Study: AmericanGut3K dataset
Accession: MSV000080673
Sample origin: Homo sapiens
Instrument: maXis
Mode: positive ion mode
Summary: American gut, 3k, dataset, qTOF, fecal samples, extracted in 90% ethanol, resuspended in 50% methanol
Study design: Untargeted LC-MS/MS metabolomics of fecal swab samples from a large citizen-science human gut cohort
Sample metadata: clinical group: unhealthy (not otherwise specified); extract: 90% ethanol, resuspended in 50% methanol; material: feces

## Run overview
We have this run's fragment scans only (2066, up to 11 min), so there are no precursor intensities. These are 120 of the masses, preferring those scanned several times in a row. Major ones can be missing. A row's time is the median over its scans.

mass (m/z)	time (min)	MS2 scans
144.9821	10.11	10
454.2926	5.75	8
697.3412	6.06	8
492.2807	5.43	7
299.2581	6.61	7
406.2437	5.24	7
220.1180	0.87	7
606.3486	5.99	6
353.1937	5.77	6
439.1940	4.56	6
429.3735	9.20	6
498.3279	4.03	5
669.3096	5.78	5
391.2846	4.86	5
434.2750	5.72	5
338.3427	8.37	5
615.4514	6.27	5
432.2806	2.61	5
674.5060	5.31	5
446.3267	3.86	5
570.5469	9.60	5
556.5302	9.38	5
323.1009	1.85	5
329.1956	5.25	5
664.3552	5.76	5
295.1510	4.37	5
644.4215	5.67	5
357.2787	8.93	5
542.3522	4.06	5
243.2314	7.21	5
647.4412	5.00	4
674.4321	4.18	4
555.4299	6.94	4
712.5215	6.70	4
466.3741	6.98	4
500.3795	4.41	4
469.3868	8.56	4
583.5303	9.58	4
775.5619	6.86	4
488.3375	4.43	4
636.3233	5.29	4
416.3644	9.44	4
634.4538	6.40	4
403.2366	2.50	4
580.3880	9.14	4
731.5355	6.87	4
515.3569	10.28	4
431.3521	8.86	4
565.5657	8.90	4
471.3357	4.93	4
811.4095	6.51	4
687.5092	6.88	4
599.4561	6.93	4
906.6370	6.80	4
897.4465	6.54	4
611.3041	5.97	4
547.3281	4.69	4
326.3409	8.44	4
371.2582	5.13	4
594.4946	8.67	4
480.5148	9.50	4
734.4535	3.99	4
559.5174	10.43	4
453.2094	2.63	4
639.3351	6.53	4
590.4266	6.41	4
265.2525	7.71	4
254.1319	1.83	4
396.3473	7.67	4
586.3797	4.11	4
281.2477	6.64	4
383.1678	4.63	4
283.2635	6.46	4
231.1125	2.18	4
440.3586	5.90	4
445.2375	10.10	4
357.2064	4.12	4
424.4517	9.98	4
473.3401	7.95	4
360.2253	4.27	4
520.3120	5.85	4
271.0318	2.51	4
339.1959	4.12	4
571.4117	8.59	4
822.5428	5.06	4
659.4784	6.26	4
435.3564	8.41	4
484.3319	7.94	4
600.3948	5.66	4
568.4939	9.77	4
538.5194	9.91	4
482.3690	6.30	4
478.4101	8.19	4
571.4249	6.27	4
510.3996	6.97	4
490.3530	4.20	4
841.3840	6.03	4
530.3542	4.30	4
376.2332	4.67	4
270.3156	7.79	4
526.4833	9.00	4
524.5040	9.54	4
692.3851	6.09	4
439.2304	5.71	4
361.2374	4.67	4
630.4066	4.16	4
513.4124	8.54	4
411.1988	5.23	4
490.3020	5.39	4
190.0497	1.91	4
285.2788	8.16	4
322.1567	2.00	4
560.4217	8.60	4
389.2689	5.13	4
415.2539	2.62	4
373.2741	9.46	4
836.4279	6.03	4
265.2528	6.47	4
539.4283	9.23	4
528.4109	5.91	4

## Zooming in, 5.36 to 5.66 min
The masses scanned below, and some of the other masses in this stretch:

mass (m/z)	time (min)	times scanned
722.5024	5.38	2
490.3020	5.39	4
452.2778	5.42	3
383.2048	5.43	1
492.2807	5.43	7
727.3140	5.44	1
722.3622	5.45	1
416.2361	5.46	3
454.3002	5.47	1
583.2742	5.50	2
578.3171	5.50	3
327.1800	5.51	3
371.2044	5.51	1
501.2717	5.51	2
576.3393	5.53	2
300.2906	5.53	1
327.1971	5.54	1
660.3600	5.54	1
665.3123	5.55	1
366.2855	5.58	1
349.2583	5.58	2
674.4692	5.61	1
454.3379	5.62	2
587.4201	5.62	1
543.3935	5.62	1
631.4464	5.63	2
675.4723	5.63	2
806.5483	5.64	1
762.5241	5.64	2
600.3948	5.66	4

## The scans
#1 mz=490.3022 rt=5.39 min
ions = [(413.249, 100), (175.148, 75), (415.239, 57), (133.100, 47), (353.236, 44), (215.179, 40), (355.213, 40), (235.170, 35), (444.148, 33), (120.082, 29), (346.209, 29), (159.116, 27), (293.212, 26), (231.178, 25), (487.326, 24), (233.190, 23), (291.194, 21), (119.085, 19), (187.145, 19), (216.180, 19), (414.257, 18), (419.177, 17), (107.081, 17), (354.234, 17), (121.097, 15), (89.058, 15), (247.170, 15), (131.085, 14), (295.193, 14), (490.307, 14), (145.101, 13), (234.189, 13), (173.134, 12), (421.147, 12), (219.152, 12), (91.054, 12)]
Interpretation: Ion formula probably C24H44NO9+. This scan alone may not settle the call.

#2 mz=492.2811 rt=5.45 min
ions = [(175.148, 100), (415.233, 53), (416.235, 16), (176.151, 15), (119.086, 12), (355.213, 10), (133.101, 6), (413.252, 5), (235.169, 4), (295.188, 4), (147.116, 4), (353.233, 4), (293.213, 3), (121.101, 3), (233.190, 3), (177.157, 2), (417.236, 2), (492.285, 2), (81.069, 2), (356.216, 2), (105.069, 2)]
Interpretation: Ion C23H42NO10+, likely [M+NH4]+ of C23H38O10; structure open. Confidence 0.87. Likely class: Carboxylic acids and derivatives.
Peaks:
119.086 C9H11+
175.148 C13H19+
235.169 C15H23O2+
413.252 C22H37O7+
415.233 C21H35O8+
492.285 C23H42NO10+ precursor
Chance of each structure for C23H38O10 [M+NH4]+:
0.09 (4,6,7,9-tetraacetyloxy-5-propyldecan-2-yl) acetate, CCCC(C(CC(C)OC(C)=O)OC(C)=O)C(OC(C)=O)C(CC(C)OC(C)=O)OC(C)=O
0.05 CCCC(CC(CC(CC(CC(C)OC(C)=O)OC(C)=O)OC(C)=O)OC(C)=O)OC(C)=O (in silico)
0.86 not listed

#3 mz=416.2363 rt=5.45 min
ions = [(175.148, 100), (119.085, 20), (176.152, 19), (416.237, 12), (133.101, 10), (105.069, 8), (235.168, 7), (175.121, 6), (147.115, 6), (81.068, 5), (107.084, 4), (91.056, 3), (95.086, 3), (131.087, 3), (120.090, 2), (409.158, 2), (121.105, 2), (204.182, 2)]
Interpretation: Tentatively Cc1cc(C(C)(C)C)cc(C)c1CN1CCN(c2ccc(S(N)(=O)=O)cc2)CC1 (C23H33N3O2S, [M+H]+). Confidence 0.52.
Peaks:
119.085 C9H11+
175.148 C13H19+
416.237 C23H34N3O2S+ precursor
Chance of each structure for C23H33N3O2S [M+H]+:
0.52 Cc1cc(C(C)(C)C)cc(C)c1CN1CCN(c2ccc(S(N)(=O)=O)cc2)CC1
0.48 not listed

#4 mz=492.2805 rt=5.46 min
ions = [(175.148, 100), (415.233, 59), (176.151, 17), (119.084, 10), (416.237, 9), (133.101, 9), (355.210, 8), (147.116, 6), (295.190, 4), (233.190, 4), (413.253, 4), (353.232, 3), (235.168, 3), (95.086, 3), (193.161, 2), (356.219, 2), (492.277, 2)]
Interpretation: Ion C23H42NO10+, likely [M+NH4]+ of C23H38O10; structure open. Confidence 0.87.
Peaks:
119.084 C9H11+
147.116 C11H15+
175.148 C13H19+
233.190 C16H25O+
295.190 C17H27O4+
355.210 C19H31O6+
413.253 C22H37O7+
415.233 C21H35O8+
492.277 C23H42NO10+ precursor
Chance of each structure for C23H38O10 [M+NH4]+:
0.09 (4,6,7,9-tetraacetyloxy-5-propyldecan-2-yl) acetate, CCCC(C(CC(C)OC(C)=O)OC(C)=O)C(OC(C)=O)C(CC(C)OC(C)=O)OC(C)=O
0.05 CCCC(CC(CC(CC(CC(C)OC(C)=O)OC(C)=O)OC(C)=O)OC(C)=O)OC(C)=O (in silico)
0.86 not listed

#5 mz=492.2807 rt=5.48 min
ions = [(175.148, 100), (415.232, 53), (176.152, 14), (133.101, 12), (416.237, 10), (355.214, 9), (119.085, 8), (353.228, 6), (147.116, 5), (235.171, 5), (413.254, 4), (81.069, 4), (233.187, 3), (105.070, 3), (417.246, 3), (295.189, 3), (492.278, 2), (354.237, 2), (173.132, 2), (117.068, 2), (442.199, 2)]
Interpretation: Ion C23H42NO10+, likely [M+NH4]+ of C23H38O10; structure open. Confidence 0.87.
Peaks:
119.085 C9H11+
147.116 C11H15+
175.148 C13H19+
415.232 C21H35O8+
492.278 C23H42NO10+ precursor
Chance of each structure for C23H38O10 [M+NH4]+:
0.09 (4,6,7,9-tetraacetyloxy-5-propyldecan-2-yl) acetate, CCCC(C(CC(C)OC(C)=O)OC(C)=O)C(OC(C)=O)C(CC(C)OC(C)=O)OC(C)=O
0.05 CCCC(CC(CC(CC(CC(C)OC(C)=O)OC(C)=O)OC(C)=O)OC(C)=O)OC(C)=O (in silico)
0.86 not listed

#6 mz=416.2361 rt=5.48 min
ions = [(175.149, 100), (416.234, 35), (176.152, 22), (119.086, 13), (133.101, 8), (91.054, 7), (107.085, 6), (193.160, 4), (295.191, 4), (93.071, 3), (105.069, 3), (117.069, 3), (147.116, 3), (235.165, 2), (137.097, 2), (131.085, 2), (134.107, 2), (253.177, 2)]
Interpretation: Tentatively Cc1cc(C(C)(C)C)cc(C)c1CN1CCN(c2ccc(S(N)(=O)=O)cc2)CC1 (C23H33N3O2S, [M+H]+). Confidence 0.52.
Peaks:
91.054 C7H7+
107.085 C8H11+
119.086 C9H11+
175.149 C13H19+
416.234 C23H34N3O2S+ precursor
Chance of each structure for C23H33N3O2S [M+H]+:
0.52 Cc1cc(C(C)(C)C)cc(C)c1CN1CCN(c2ccc(S(N)(=O)=O)cc2)CC1
0.48 not listed

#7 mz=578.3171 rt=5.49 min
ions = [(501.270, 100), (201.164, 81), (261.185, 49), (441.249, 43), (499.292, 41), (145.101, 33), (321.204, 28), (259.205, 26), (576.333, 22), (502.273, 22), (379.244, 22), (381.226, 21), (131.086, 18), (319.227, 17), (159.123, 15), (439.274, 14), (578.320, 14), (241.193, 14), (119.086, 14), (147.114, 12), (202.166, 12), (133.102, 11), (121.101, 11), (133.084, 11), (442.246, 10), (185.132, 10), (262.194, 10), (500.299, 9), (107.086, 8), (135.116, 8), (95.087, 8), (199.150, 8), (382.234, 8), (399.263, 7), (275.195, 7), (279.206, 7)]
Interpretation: Ion formula probably C27H48NO12+. This scan alone may not settle the call. Confidence 0.87.
Peaks:
107.086 C8H11+
119.086 C9H11+
121.101 C9H13+
131.086 C10H11+
135.116 C10H15+
145.101 C11H13+
185.132 C14H17+
201.164 C15H21+
259.205 C18H27O+
261.185 C17H25O2+
319.227 C20H31O3+
321.204 C19H29O4+
381.226 C21H33O6+
441.249 C23H37O8+
499.292 C26H43O9+
501.270 C25H41O10+
578.320 C27H48NO12+ precursor
Chance of each structure for C27H44O12 [M+NH4]+:
0.06 CC(C)C1CCC(COC2OC(CO)C(O)C(O)C2O)=C2CCC(COC3OC(CO)C(O)C(O)C3O)=CC21
0.06 CC1=CC2C(=C(COC3OC(CO)C(O)C(O)C3O)CCC2C(C)COC2OC(CO)C(O)C(O)C2O)CC1
0.88 not listed

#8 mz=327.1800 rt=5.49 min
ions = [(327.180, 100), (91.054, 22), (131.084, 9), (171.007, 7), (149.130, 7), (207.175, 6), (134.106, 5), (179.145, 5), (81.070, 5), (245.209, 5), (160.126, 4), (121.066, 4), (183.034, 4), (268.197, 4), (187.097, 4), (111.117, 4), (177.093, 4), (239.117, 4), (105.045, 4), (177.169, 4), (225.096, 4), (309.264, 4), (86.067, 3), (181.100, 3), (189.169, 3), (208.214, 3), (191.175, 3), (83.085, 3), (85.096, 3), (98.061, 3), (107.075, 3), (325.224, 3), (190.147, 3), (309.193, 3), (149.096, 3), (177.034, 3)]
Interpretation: Low-mass fragments fit 149.096 C10H13O+, 111.117 C8H15+, 98.061 C5H8NO+, 91.054 C7H7+, 83.085 C6H11+, 81.070 C6H9+. Possible markers: 91.054 (benzyl or tropylium).

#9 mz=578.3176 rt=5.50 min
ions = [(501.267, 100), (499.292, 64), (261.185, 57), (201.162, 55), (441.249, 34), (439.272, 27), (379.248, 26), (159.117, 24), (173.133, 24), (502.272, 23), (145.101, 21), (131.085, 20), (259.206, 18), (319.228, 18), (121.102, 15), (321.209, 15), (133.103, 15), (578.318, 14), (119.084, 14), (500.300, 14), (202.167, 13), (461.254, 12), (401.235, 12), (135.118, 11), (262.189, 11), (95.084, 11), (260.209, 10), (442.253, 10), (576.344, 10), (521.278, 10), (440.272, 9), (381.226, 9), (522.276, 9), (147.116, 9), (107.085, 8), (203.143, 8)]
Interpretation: Ion formula probably C27H48NO12+. This scan alone may not settle the call. Confidence 0.87.
Peaks:
107.085 C8H11+
121.102 C9H13+
131.085 C10H11+
145.101 C11H13+
147.116 C11H15+
159.117 C12H15+
201.162 C15H21+
203.143 C14H19O+
259.206 C18H27O+
261.185 C17H25O2+
379.248 C22H35O5+
381.226 C21H33O6+
401.235 C17H37O10+
441.249 C23H37O8+
461.254 C26H37O7+
499.292 C26H43O9+
500.300 C26H44O9+•
501.267 C25H41O10+
578.318 C27H48NO12+ precursor
Chance of each structure for C27H44O12 [M+NH4]+:
0.06 CC(C)C1CCC(COC2OC(CO)C(O)C(O)C2O)=C2CCC(COC3OC(CO)C(O)C(O)C3O)=CC21
0.06 CC1=CC2C(=C(COC3OC(CO)C(O)C(O)C3O)CCC2C(C)COC2OC(CO)C(O)C(O)C2O)CC1
0.88 not listed

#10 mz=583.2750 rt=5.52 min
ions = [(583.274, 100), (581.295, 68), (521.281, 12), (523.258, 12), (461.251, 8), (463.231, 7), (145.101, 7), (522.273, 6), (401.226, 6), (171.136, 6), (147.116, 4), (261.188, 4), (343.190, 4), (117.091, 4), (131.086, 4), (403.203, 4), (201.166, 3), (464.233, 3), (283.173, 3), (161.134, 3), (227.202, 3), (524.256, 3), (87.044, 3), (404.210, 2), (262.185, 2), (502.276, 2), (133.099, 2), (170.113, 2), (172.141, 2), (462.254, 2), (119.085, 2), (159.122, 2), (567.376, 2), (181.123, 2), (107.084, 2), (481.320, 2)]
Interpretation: Ion formula probably C27H44NaO12+. This scan alone may not settle the call.

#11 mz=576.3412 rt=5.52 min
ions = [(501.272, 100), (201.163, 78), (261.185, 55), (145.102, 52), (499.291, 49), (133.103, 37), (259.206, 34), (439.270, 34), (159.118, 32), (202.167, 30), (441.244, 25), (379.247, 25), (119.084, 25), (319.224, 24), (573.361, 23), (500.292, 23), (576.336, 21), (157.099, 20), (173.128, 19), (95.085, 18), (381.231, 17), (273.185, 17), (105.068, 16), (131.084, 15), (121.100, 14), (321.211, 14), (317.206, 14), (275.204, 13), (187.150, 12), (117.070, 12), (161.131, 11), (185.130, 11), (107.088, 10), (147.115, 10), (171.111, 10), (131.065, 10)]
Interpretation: Low-mass fragments fit 161.131 C12H17+, 145.102 C11H13+, 131.084 C10H11+, 121.100 C9H13+, 117.070 C9H9+, 95.085 C7H11+.

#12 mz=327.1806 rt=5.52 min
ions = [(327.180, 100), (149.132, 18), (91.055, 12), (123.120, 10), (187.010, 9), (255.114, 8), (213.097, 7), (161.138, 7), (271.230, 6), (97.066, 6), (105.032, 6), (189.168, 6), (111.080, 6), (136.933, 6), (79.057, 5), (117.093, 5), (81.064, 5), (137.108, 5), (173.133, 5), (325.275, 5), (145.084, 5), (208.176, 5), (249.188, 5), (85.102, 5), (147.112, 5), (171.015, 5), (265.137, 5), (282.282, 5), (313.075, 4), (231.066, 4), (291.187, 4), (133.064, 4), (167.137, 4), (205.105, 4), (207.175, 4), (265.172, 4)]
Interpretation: Low-mass fragments fit 173.133 C13H17+, 149.132 C11H17+, 147.112 C6H15N2O2+, 91.055 C7H7+, 85.102 C6H13+. Possible markers: 91.055 (benzyl or tropylium).

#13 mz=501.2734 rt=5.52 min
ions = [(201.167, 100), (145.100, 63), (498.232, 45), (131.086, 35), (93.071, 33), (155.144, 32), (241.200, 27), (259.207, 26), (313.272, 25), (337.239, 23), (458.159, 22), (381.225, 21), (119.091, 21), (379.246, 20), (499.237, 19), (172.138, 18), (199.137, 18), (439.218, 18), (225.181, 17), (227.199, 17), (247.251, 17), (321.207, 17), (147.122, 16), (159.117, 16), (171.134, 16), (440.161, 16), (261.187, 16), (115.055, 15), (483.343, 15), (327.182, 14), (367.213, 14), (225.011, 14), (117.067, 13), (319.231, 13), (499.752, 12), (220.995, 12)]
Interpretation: Precursor loses C6H12O6 to 321.207. Low-mass fragments fit 159.117 C12H15+, 93.071 C7H9+.

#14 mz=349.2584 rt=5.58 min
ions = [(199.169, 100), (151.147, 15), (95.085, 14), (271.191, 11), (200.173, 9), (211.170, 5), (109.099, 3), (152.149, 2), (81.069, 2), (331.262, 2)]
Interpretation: [M+H]+ of C18H36O6, probably 2-[2-[2-(2-hydroxyethoxy)ethoxy]ethoxy]ethyl decanoate, CCCCCCCCCC(=O)OCCOCCOCCOCCO. Confidence 0.71.
Peaks:
95.085 C7H11+
151.147 C11H19+
199.169 C12H23O2+ (piece *CCOC(=O)CCCCCCCCC)
271.191 C15H27O4+
Chance of each structure for C18H36O6 [M+H]+:
0.71 2-[2-[2-(2-hydroxyethoxy)ethoxy]ethoxy]ethyl decanoate, CCCCCCCCCC(=O)OCCOCCOCCOCCO
0.29 not listed

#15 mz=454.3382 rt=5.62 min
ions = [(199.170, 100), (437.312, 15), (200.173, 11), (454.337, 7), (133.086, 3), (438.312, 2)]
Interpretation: [M+NH4]+ of C22H44O8, probably CCCCCCCCCC(=O)OCCOCCOCCOCCOCCOCCO. Confidence 0.77. Likely class: Fatty Acyls.
Peaks:
199.170 C12H23O2+ (piece *CCOC(=O)CCCCCCCCC)
437.312 C22H45O8+
454.337 C22H48NO8+ precursor
Chance of each structure for C22H44O8 [M+NH4]+:
0.77 CCCCCCCCCC(=O)OCCOCCOCCOCCOCCOCCO
0.23 not listed

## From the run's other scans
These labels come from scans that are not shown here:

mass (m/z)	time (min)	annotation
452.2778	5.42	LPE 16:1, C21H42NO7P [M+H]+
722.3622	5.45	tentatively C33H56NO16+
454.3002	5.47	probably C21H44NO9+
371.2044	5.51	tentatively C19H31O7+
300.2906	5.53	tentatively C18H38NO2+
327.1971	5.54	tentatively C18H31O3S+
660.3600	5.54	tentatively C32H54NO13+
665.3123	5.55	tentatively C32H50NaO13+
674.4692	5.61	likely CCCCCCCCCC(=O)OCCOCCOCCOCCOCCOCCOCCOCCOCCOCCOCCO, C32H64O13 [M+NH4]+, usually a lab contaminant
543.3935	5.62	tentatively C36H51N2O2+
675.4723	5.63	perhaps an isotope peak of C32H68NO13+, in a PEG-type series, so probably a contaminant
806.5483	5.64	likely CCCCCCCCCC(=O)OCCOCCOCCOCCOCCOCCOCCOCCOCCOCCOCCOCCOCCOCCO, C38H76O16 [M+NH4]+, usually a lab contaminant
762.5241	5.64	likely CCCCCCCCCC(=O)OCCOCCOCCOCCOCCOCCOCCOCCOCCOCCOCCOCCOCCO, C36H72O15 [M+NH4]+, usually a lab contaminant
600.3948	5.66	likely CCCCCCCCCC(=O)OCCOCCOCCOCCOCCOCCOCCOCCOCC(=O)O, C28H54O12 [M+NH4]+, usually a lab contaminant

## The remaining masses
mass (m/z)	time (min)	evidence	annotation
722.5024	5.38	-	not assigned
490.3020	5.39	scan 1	tentatively C24H44NO9+
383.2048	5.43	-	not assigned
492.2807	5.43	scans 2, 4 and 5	probably C23H38O10 [M+NH4]+
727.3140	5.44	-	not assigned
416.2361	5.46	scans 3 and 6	tentatively Cc1cc(C(C)(C)C)cc(C)c1CN1CCN(c2ccc(S(N)(=O)=O)cc2)CC1, C23H33N3O2S [M+H]+
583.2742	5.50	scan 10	tentatively C27H44NaO12+
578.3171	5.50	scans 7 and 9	tentatively C27H48NO12+
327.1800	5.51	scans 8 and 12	not assigned
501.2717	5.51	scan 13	not assigned
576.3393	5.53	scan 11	not assigned
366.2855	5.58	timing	probably [M+NH4]+ of the molecule that gives 349.2583 (C18H36O6), usually a lab contaminant
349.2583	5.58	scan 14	likely 2-[2-[2-(2-hydroxyethoxy)ethoxy]ethoxy]ethyl decanoate, C18H36O6 [M+H]+, usually a lab contaminant
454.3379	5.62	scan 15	likely CCCCCCCCCC(=O)OCCOCCOCCOCCOCCOCCO, C22H44O8 [M+NH4]+, usually a lab contaminant
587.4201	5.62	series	probably a PEG-type polymer or detergent, in a series with steps of C2H4O
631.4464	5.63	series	probably a PEG-type polymer or detergent, in a series with steps of C2H4O

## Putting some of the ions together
- At 5.58 min, 2 masses probably come from one molecule, likely 2-[2-[2-(2-hydroxyethoxy)ethoxy]ethoxy]ethyl decanoate (C18H36O6), usually a lab contaminant: 349.2583 [M+H]+ and 366.2855 [M+NH4]+.